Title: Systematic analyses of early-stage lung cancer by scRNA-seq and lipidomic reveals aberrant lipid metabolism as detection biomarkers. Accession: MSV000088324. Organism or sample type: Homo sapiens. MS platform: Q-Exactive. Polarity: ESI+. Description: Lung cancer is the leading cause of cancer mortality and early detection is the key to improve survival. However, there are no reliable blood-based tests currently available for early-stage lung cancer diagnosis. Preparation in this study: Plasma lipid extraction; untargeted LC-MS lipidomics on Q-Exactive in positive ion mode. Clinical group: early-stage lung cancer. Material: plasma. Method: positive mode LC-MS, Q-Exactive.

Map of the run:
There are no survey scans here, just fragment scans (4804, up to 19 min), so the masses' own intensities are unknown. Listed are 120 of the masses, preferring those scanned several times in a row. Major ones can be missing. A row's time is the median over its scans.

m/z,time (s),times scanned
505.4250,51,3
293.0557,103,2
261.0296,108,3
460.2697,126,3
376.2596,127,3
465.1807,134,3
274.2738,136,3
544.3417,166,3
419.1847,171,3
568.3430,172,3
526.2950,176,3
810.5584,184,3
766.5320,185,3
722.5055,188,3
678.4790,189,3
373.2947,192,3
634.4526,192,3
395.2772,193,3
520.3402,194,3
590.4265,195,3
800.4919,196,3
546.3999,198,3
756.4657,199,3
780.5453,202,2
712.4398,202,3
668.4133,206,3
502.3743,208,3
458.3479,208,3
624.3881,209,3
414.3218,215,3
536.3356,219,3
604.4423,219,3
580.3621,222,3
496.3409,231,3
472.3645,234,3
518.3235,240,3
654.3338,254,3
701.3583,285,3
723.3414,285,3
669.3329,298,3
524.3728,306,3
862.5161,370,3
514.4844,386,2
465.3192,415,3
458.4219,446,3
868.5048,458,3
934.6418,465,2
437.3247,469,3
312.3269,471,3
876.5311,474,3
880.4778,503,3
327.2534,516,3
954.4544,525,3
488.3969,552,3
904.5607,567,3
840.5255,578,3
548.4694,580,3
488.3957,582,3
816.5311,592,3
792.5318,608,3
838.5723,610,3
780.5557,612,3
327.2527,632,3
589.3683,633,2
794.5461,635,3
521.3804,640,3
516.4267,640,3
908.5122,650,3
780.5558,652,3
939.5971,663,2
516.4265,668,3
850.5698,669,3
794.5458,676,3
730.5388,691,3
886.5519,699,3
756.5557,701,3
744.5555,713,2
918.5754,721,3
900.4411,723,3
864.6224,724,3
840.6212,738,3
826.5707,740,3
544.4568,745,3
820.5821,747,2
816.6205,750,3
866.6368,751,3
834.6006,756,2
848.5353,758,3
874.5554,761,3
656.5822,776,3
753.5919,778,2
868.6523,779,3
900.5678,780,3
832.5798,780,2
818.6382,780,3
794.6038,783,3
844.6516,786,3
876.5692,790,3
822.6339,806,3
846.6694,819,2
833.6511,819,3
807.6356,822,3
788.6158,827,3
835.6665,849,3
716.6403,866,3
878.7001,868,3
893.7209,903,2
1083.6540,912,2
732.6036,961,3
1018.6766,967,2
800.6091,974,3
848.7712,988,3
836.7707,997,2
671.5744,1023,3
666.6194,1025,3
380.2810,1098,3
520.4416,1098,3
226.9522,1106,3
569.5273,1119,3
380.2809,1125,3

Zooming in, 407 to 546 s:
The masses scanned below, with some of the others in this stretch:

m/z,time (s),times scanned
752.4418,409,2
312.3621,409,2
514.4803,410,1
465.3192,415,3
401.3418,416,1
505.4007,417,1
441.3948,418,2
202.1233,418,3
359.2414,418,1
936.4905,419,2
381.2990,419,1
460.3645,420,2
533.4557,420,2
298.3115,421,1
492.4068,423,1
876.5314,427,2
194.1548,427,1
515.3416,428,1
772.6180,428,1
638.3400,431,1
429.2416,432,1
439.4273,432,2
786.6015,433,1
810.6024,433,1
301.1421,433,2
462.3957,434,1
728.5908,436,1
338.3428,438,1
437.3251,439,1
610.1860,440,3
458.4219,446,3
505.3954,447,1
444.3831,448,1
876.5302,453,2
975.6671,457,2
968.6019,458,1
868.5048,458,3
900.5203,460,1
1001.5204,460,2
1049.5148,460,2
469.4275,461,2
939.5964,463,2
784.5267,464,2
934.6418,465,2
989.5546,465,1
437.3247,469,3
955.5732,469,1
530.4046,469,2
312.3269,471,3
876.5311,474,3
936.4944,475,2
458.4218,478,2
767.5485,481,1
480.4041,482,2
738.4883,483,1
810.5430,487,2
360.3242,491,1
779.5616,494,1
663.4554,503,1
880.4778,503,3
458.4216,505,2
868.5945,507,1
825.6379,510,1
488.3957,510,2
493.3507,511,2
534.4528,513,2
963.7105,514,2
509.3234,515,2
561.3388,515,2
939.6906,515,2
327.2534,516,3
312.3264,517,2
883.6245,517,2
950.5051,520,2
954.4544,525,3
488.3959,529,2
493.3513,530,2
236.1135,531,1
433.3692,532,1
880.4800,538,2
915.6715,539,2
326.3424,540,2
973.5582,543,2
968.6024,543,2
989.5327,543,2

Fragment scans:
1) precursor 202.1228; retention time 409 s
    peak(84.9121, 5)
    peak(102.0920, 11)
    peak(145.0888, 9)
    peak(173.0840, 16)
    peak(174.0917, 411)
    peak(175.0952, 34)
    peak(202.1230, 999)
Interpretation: Tentatively 6-ethoxy-2,4-dimethylquinoline, CCOc1ccc2nc(C)cc(C)c2c1 (C13H15NO, [M+H]+).
Assigned peaks: 174.0917: C11H12NO+; 202.1230: precursor
Structure candidates for C13H15NO [M+H]+, most likely first: 6-ethoxy-2,4-dimethylquinoline, CCOc1ccc2nc(C)cc(C)c2c1 (0.66); none of these (0.34)

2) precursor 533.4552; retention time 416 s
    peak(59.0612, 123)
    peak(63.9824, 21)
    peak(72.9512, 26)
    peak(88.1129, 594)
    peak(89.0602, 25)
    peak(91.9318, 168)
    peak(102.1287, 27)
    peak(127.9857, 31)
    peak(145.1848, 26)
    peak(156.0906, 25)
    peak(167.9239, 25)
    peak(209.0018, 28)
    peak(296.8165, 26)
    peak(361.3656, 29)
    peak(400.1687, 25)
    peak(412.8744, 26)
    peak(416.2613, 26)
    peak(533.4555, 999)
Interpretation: Ion formula C32H62NaO4+; adduct and structure open. This ion alone may not settle the call.

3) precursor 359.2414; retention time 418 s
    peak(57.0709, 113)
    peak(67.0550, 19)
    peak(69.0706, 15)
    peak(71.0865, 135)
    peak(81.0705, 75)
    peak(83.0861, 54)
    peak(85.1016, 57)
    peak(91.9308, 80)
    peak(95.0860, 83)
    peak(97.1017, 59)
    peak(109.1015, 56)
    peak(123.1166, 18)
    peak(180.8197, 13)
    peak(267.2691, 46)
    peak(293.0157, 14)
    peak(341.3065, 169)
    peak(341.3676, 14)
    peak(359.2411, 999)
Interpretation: C17H36NaO6+; most likely C17H36O6 as [M+Na]+. No structure assigned. Likely class: Organooxygen compounds. This ion alone may not settle the call.
Assigned peaks: 57.0709: C4H9+; 67.0550: C5H7+; 69.0706: C5H9+; 71.0865: C5H11+; 81.0705: C6H9+; 83.0861: C6H11+; 85.1016: C6H13+; 95.0860: C7H11+; 97.1017: C7H13+; 109.1015: C8H13+; 123.1166: C9H15+; 359.2411: precursor

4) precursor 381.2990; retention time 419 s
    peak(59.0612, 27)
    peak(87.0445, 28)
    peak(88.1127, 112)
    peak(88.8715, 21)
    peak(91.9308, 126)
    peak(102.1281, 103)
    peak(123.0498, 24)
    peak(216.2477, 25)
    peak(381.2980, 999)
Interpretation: Best ion formula, uncertain: C21H42NaO4+. This ion alone may not settle the call.

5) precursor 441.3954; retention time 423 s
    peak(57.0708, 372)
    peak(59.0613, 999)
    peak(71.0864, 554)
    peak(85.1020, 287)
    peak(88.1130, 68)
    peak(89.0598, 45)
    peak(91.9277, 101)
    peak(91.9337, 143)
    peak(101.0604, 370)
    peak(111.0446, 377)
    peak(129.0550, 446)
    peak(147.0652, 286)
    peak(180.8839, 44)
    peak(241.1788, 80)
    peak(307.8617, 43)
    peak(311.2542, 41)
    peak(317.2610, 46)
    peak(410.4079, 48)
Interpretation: C27H53O4+; most likely C27H52O4 as [M+H]+. No structure assigned. Likely class: Fatty Acyls.
Assigned peaks: 57.0708: C4H9+; 71.0864: C5H11+; 85.1020: C6H13+; 101.0604: C5H9O2+; 111.0446: C6H7O2+; 129.0550: C6H9O3+; 147.0652: C6H11O4+
Structure candidates for C27H52O4 [M+H]+, most likely first: CCCCCCCCCCCCCOC(=O)CCCCC(=O)OCCCCCCCC (in silico) (0.14); none of these (0.86)

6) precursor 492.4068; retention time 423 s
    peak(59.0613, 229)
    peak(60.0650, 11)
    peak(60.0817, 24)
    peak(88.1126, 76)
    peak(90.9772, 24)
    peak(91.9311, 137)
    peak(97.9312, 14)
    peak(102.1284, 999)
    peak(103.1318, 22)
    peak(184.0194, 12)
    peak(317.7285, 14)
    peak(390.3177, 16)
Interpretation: Best ion formula, uncertain: C30H54NO4+.
Assigned peaks: 88.1126: C5H14N+; 102.1284: C6H16N+

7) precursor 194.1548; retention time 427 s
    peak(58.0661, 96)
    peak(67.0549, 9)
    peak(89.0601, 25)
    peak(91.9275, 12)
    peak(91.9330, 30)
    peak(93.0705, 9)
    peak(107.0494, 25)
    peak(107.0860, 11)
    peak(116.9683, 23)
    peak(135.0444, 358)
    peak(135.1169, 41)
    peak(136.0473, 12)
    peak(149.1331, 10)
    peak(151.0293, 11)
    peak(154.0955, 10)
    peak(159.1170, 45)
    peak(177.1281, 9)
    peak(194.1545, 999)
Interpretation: C12H20NO+; most likely C12H19NO as [M+H]+. No structure assigned.

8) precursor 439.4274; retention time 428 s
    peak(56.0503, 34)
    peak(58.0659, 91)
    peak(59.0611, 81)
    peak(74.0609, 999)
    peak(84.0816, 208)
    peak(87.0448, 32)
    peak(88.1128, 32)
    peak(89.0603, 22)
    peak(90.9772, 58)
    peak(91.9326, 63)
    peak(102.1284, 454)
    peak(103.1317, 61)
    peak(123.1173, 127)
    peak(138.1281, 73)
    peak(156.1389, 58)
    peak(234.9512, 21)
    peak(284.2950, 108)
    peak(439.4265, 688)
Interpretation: [M+H]+ of C27H54N2O2; a weak lead is CCCCCCCCCCCCCCCCCC(=O)NC1CC(C)(C)N(O)C(C)(C)C1 or something close to it.
Assigned peaks: 58.0659: C3H8N+; 59.0611: C2H7N2+; 74.0609: C3H8NO+; 84.0816: C5H10N+; 102.1284: C6H16N+; 123.1173: C9H15+; 138.1281: C9H16N+; 156.1389: C9H18NO+; 284.2950: C18H38NO+; 439.4265: precursor

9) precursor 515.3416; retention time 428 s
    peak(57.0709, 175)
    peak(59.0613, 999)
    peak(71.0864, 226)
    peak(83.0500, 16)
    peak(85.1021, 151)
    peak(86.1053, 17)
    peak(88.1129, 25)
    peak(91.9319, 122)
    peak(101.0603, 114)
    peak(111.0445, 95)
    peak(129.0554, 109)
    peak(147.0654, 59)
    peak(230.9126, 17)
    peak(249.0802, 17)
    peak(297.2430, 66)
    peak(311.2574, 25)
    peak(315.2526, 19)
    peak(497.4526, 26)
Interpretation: Fragments with one fitting formula: 85.1021 C6H13+, 71.0864 C5H11+, 59.0613 C2H7N2+, 57.0709 C4H9+. No confident formula. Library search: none.

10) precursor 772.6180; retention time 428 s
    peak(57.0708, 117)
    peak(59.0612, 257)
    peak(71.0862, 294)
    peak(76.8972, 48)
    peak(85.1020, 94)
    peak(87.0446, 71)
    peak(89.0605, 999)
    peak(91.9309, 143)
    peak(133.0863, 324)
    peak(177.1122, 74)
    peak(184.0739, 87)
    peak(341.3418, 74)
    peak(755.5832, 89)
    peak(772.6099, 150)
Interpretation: [M+NH4]+ of C40H82O12; a weak lead is CCCCCCCCCCCCCCCCCCOCCOCCOCCOCCOCCOCCOCCOCCOCCOCCOCCO or something close to it. Likely class: Organooxygen compounds.
Assigned peaks: 57.0708: C4H9+; 71.0862: C5H11+; 85.1020: C6H13+; 87.0446: C4H7O2+; 89.0605: C4H9O2+; 133.0863: C6H13O3+; 177.1122: C8H17O4+; 341.3418: C22H45O2+; 772.6099: precursor

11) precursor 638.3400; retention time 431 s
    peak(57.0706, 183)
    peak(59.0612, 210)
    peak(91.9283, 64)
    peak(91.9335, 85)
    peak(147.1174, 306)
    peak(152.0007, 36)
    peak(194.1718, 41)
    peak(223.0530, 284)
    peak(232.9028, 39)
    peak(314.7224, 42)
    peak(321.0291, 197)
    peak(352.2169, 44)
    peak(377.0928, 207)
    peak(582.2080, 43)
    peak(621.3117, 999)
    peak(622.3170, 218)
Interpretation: C33H54NO7P2+; most likely C33H50O7P2 as [M+NH4]+. No structure assigned. This scan alone may not settle the call.
Assigned peaks: 57.0706: C4H9+; 147.1174: C11H15+; 223.0530: C11H12O3P+; 321.0291: C11H15O7P2+; 352.2169: C16H36NO3P2+; 377.0928: C15H23O7P2+; 621.3117: C33H51O7P2+
Structure candidates for C33H50O7P2 [M+NH4]+, most likely first: CC(C)(C)c1ccc(OP2OCC3(CO2)COP(=O)(Oc2ccc(C(C)(C)C)cc2C(C)(C)C)OC3)c(C(C)(C)C)c1 (0.39); none of these (0.61)

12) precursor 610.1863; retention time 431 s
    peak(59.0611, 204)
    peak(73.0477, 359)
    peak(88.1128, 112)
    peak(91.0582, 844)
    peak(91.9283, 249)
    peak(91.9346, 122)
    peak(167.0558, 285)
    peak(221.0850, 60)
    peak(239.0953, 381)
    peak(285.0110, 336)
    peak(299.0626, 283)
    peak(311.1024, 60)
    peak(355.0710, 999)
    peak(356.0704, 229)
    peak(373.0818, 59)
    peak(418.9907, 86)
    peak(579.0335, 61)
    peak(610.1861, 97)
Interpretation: Reads as siloxane background ion.

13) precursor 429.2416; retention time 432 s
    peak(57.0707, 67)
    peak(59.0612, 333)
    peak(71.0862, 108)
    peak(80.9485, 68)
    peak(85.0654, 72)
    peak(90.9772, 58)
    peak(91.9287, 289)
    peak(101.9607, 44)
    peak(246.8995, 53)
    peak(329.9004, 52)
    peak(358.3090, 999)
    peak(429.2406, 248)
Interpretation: Best ion formula, uncertain: C24H38KO4+. This scan alone may not settle the call. Much of the strong signal is not assigned to this ion.

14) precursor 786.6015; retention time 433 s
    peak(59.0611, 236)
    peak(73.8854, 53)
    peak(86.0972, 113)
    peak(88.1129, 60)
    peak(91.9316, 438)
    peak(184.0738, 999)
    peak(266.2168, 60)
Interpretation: Fragments are those of a phosphatidylcholine. Mass fits PC 36:2, C44H84NO8P, as [M+H]+. Only the total of carbons and double bonds is known.
Assigned peaks: 86.0972: C5H12N+; 88.1129: C5H14N+; 184.0738: C5H15NO4P+

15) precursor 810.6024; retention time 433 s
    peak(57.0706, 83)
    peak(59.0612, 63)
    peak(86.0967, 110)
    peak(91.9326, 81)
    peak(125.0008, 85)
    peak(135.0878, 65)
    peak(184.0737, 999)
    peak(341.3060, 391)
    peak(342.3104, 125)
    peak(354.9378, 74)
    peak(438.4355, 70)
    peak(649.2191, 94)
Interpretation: Level 3: PC 38:4 | C46H84NO8P | [M+H]+. Only the total of carbons and double bonds is known.
Assigned peaks: 57.0706: C4H9+; 86.0967: C5H12N+; 125.0008: C2H6O4P+; 184.0737: C5H15NO4P+; 341.3060: C21H41O3+; 438.4355: C28H56NO2+

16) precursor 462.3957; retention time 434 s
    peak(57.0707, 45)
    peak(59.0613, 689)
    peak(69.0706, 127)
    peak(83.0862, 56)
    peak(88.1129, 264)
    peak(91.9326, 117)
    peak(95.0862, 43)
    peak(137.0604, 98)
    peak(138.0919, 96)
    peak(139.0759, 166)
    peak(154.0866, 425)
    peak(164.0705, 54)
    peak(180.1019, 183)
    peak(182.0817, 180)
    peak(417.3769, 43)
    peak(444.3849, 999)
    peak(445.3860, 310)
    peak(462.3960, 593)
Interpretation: Best ion formula, uncertain: C29H52NO3+. This scan alone may not settle the call.
Assigned peaks: 57.0707: C4H9+; 69.0706: C5H9+; 83.0862: C6H11+; 88.1129: C5H14N+; 95.0862: C7H11+; 137.0604: C8H9O2+; 138.0919: C8H12NO+; 139.0759: C8H11O2+; 154.0866: C8H12NO2+; 164.0705: C9H10NO2+; 180.1019: C10H14NO2+; 182.0817: C9H12NO3+; 417.3769: C28H49O2+; 444.3849: C29H50NO2+; 462.3960: precursor

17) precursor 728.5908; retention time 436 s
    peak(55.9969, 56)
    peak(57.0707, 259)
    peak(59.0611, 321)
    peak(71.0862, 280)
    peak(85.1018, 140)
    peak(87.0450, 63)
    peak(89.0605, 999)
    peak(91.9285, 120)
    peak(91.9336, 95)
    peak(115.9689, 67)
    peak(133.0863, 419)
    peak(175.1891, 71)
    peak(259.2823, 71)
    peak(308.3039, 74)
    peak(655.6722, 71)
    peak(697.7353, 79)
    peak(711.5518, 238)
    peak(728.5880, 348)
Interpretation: [M+NH4]+ of C38H78O11; a weak lead is CCCCCCCCCCCCCCCCCCOCCOCCOCCOCCOCCOCCOCCOCCOCCOCCO or something close to it. Likely class: Organooxygen compounds.
Assigned peaks: 57.0707: C4H9+; 71.0862: C5H11+; 85.1018: C6H13+; 87.0450: C4H7O2+; 728.5880: precursor

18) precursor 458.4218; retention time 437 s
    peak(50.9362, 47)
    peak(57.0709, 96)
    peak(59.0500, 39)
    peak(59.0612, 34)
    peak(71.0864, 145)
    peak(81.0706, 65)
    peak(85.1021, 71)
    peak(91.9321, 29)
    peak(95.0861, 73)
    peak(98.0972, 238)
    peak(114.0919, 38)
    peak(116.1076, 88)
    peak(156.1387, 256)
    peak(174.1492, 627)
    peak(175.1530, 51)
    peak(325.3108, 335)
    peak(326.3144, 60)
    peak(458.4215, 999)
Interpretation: Ion formula C27H56NO4+; adduct and structure open. Likely class: Fatty Acyls.
Assigned peaks: 57.0709: C4H9+; 59.0500: C3H7O+; 71.0864: C5H11+; 81.0706: C6H9+; 85.1021: C6H13+; 95.0861: C7H11+; 98.0972: C6H12N+; 114.0919: C6H12NO+; 116.1076: C6H14NO+; 156.1387: C9H18NO+; 174.1492: C9H20NO2+; 325.3108: C21H41O2+; 458.4215: precursor

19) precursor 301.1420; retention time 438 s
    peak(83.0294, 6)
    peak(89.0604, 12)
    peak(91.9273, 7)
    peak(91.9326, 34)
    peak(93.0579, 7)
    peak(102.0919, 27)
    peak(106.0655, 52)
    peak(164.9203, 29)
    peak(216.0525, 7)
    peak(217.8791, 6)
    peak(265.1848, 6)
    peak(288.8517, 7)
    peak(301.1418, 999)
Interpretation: Fragments with one fitting formula: 106.0655 C7H8N+, 89.0604 C4H9O2+. No confident formula. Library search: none.

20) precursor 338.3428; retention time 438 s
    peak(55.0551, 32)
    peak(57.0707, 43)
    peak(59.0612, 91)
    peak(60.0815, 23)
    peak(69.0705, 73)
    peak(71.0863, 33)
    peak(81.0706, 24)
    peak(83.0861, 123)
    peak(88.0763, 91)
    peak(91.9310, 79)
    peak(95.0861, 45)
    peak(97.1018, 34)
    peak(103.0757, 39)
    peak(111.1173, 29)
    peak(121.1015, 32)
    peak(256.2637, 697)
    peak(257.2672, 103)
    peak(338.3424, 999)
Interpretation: [M+H]+ of C22H43NO; a weak lead is N-cyclohexylhexadecanamide, CCCCCCCCCCCCCCCC(=O)NC1CCCCC1 or something close to it. Likely class: Fatty Acyls.
Assigned peaks: 55.0551: C4H7+; 57.0707: C4H9+; 69.0705: C5H9+; 71.0863: C5H11+; 83.0861: C6H11+; 88.0763: C4H10NO+; 95.0861: C7H11+; 97.1018: C7H13+; 111.1173: C8H15+; 121.1015: C9H13+; 256.2637: C16H34NO+; 338.3424: precursor

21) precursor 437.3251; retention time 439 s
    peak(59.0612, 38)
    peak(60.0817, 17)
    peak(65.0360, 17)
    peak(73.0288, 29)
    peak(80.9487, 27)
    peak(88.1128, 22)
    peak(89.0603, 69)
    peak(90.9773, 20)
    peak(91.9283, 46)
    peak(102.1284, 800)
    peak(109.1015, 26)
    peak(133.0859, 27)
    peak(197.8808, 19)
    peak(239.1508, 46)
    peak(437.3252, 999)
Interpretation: Fragments with one fitting formula: 102.1284 C6H16N+, 89.0603 C4H9O2+. No confident formula. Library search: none.

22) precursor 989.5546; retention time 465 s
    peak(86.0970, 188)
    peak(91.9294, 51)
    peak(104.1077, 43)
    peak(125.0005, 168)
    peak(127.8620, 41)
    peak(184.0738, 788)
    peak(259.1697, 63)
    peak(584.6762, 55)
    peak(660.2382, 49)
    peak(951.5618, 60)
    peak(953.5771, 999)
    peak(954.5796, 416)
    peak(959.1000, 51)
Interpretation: Precursor loses HCl to 953.5771. Fragments with one fitting formula: 86.0970 C5H12N+. No confident formula. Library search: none.

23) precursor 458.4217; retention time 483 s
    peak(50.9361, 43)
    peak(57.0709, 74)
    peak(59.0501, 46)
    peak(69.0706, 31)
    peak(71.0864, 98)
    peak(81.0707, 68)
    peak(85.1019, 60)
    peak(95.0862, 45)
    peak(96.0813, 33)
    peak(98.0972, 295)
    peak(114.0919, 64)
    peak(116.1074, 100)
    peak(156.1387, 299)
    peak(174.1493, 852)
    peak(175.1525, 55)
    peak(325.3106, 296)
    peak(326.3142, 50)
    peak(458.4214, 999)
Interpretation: Ion formula C27H56NO4+; adduct and structure open. Likely class: Fatty Acyls.
Assigned peaks: 57.0709: C4H9+; 59.0501: C3H7O+; 71.0864: C5H11+; 81.0707: C6H9+; 85.1019: C6H13+; 95.0862: C7H11+; 98.0972: C6H12N+; 114.0919: C6H12NO+; 116.1074: C6H14NO+; 156.1387: C9H18NO+; 174.1493: C9H20NO2+; 325.3106: C21H41O2+; 458.4214: precursor

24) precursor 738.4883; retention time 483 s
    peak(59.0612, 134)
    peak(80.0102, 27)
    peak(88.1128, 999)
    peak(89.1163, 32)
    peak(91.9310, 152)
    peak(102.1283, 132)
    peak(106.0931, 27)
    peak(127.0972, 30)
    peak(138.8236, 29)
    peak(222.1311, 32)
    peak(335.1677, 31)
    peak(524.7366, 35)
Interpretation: Fragments with one fitting formula: 102.1283 C6H16N+, 88.1128 C5H14N+, 59.0612 C2H7N2+. No confident formula. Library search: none.

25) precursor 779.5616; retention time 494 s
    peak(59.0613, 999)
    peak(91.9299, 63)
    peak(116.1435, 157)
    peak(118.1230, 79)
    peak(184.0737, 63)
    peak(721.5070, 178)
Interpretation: Fragments with one fitting formula: 118.1230 C6H16NO+, 116.1435 C7H18N+, 59.0613 C2H7N2+. No confident formula. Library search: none.

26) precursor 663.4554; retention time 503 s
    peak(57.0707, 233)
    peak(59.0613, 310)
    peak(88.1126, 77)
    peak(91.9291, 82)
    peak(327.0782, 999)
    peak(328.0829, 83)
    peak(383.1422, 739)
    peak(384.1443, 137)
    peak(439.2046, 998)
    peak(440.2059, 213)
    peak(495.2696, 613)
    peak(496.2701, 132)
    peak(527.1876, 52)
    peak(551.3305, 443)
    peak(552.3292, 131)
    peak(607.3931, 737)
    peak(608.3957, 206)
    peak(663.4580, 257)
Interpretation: [M+H]+ of C42H63O4P. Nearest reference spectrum Tris(2,4-di-tert-butylphenyl)phosphate, CC(C)(C)c1ccc(OP(=O)(Oc2ccc(C(C)(C)C)cc2C(C)(C)C)Oc2ccc(C(C)(C)C)cc2C(C)(C)C)c(C(C)(C)C)c1; the fit is partial, so an isomer is as likely. Compound class: Organic acids and derivatives / Organic phosphoric acids and derivatives.
Assigned peaks: 327.0782: C18H16O4P+; 383.1422: C22H24O4P+; 439.2046: C26H32O4P+; 495.2696: C30H40O4P+; 551.3305: C34H48O4P+; 607.3931: C38H56O4P+; 663.4580: precursor

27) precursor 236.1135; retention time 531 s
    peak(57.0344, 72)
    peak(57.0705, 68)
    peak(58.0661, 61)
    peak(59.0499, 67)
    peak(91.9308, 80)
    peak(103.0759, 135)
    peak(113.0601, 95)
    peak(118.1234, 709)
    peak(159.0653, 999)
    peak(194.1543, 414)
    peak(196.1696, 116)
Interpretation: Ion formula C9H18NO6+; adduct and structure open.
Assigned peaks: 57.0344: C3H5O+; 57.0705: C4H9+; 59.0499: C3H7O+; 103.0759: C5H11O2+; 113.0601: C6H9O2+; 159.0653: C7H11O4+

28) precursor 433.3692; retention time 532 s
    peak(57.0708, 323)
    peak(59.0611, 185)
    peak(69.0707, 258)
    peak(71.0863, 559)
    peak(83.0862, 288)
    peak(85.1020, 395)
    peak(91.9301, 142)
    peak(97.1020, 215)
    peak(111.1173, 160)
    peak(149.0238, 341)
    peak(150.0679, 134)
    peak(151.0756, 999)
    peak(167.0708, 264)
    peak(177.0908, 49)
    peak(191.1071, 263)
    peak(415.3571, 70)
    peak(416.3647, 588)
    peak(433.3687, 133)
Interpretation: Ion formula C28H49O3+; adduct and structure open. Likely class: Prenol lipids.
Assigned peaks: 57.0708: C4H9+; 69.0707: C5H9+; 71.0863: C5H11+; 83.0862: C6H11+; 85.1020: C6H13+; 97.1020: C7H13+; 111.1173: C8H15+; 150.0679: C9H10O2+•; 151.0756: C9H11O2+; 167.0708: C9H11O3+; 177.0908: C11H13O2+; 191.1071: C12H15O2+; 415.3571: C28H47O2+; 416.3647: C28H48O2+•; 433.3687: precursor
Structure candidates for C28H48O3 [M+H]+, most likely first: beta-Tocopheryl quinone, CC1=CC(=O)C(C)=C(CCC(C)(O)CCCC(C)CCCC(C)CCCC(C)C)C1=O (0.12); CC1=C(C)C2(O)OC(C)(CCCC(C)CCCC(C)CCCC(C)C)CCC2=CC1=O (0.12); gamma-tocopherylquinone, CC1=C(C)C(=O)C(CCC(C)(O)CCCC(C)CCCC(C)CCCC(C)C)=CC1=O (0.06); none of these (0.70)

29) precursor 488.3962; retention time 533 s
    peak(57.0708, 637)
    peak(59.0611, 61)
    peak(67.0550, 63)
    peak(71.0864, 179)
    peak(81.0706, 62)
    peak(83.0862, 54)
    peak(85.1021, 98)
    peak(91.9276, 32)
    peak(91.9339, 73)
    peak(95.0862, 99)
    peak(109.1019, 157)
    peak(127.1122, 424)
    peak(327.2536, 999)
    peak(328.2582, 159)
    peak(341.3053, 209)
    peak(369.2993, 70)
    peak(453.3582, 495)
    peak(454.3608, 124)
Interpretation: Best ion formula, uncertain: C27H54NO6+.
Assigned peaks: 57.0708: C4H9+; 67.0550: C5H7+; 71.0864: C5H11+; 81.0706: C6H9+; 83.0862: C6H11+; 85.1021: C6H13+; 95.0862: C7H11+; 109.1019: C8H13+; 127.1122: C8H15O+; 327.2536: C19H35O4+; 341.3053: C21H41O3+; 369.2993: C22H41O4+; 453.3582: C27H49O5+

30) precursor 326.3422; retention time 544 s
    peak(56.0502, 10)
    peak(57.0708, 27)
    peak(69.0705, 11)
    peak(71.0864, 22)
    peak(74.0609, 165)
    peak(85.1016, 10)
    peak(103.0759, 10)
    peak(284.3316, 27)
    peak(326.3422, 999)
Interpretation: C21H44NO+; most likely C21H43NO as [M+H]+. No structure assigned.
Assigned peaks: 56.0502: C3H6N+; 57.0708: C4H9+; 69.0705: C5H9+; 71.0864: C5H11+; 74.0609: C3H8NO+; 85.1016: C6H13+; 284.3316: C19H42N+; 326.3422: precursor
Structure candidates for C21H43NO [M+H]+, most likely first: N-methyl-N-octadecylacetamide, CCCCCCCCCCCCCCCCCCN(C)C(C)=O (0.48); none of these (0.52)

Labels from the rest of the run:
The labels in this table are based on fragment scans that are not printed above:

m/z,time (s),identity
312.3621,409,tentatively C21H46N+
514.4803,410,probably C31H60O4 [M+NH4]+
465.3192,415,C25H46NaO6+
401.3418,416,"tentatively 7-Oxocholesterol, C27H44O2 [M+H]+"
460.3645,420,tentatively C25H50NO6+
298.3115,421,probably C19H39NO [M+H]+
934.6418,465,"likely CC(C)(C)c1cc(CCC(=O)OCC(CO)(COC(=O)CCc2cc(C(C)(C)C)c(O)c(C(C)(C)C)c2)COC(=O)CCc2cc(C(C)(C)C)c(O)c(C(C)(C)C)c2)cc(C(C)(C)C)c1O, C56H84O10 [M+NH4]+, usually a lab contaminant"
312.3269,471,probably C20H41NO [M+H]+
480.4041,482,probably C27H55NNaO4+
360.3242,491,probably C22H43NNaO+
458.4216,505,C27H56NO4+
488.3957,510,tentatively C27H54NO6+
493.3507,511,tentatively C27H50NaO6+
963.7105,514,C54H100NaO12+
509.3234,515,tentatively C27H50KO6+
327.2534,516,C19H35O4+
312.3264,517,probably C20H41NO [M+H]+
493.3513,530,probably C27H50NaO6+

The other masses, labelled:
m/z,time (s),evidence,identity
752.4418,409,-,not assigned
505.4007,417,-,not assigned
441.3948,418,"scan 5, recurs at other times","probably C27H52O4 [M+H]+ (perhaps background, or a peak's tail)"
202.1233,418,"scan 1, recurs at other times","tentatively 6-ethoxy-2,4-dimethylquinoline, C13H15NO [M+H]+ (perhaps background, or a peak's tail)"
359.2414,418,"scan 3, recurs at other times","probably C17H36O6 [M+Na]+ (perhaps background, or a peak's tail)"
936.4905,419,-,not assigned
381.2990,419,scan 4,tentatively C21H42NaO4+
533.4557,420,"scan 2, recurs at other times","probably C32H62NaO4+ (perhaps background, or a peak's tail)"
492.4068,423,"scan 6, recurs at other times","tentatively C30H54NO4+ (perhaps background, or a peak's tail)"
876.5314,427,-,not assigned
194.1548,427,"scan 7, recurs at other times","probably C12H19NO [M+H]+ (perhaps background, or a peak's tail)"
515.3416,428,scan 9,not assigned
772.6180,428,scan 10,"tentatively CCCCCCCCCCCCCCCCCCOCCOCCOCCOCCOCCOCCOCCOCCOCCOCCOCCO or an isomer, C40H82O12 [M+NH4]+, usually a lab contaminant"
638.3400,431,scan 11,probably C33H50O7P2 [M+NH4]+
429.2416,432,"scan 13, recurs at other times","tentatively C24H38KO4+ (the spectrum may be mixed) (perhaps background, or a peak's tail)"
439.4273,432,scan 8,"tentatively CCCCCCCCCCCCCCCCCC(=O)NC1CC(C)(C)N(O)C(C)(C)C1 or an isomer, C27H54N2O2 [M+H]+, usually a lab contaminant"
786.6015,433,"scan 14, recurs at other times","PC 36:2, C44H84NO8P [M+H]+ (perhaps background, or a peak's tail)"
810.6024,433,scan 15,"PC 38:4, C46H84NO8P [M+H]+"
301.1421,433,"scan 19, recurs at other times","not assigned (perhaps background, or a peak's tail)"
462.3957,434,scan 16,tentatively C29H52NO3+
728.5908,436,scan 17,"tentatively CCCCCCCCCCCCCCCCCCOCCOCCOCCOCCOCCOCCOCCOCCOCCOCCO or an isomer, C38H78O11 [M+NH4]+, usually a lab contaminant"
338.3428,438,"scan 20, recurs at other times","tentatively N-cyclohexylhexadecanamide or an isomer, C22H43NO [M+H]+, usually a lab contaminant (perhaps background, or a peak's tail)"
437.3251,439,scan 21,not assigned
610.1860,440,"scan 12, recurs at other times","probably a siloxane background ion (perhaps background, or a peak's tail)"
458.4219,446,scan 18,C27H56NO4+
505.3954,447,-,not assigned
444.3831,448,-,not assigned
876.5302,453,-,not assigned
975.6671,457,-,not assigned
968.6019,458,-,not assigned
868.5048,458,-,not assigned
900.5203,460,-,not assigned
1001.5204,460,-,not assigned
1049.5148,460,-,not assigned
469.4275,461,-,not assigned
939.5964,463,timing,"probably [M+Na]+ of the molecule that gives 934.6418 (C56H84O10), usually a lab contaminant"
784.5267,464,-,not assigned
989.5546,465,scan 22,not assigned
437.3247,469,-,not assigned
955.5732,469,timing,"probably [M+K]+ of the molecule that gives 934.6418 (C56H84O10), usually a lab contaminant"
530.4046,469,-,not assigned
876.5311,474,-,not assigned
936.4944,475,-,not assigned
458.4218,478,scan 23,C27H56NO4+
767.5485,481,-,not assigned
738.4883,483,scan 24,not assigned
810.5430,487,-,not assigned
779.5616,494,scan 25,not assigned
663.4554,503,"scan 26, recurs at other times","tentatively Tris(2,4-di-tert-butylphenyl)phosphate or an isomer, C42H63O4P [M+H]+, usually a lab contaminant (perhaps background, or a peak's tail)"
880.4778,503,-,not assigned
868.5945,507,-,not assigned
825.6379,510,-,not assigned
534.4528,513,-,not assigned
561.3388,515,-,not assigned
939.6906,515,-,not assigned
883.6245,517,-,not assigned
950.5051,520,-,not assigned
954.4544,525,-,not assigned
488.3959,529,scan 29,tentatively C27H54NO6+
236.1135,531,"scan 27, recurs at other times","C9H18NO6+ (perhaps background, or a peak's tail)"
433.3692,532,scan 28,C28H49O3+
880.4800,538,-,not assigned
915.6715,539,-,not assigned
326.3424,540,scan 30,probably C21H43NO [M+H]+
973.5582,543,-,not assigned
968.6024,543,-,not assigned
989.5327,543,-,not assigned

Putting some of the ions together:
- At 465 s, 3 masses probably come from one molecule, likely CC(C)(C)c1cc(CCC(=O)OCC(CO)(COC(=O)CCc2cc(C(C)(C)C)c(O)c(C(C)(C)C)c2)COC(=O)CCc2cc(C(C)(C)C)c(O)c(C(C)(C)C)c2)cc(C(C)(C)C)c1O (C56H84O10), usually a lab contaminant: 934.6418 [M+NH4]+, 939.5964 [M+Na]+ and 955.5732 [M+K]+.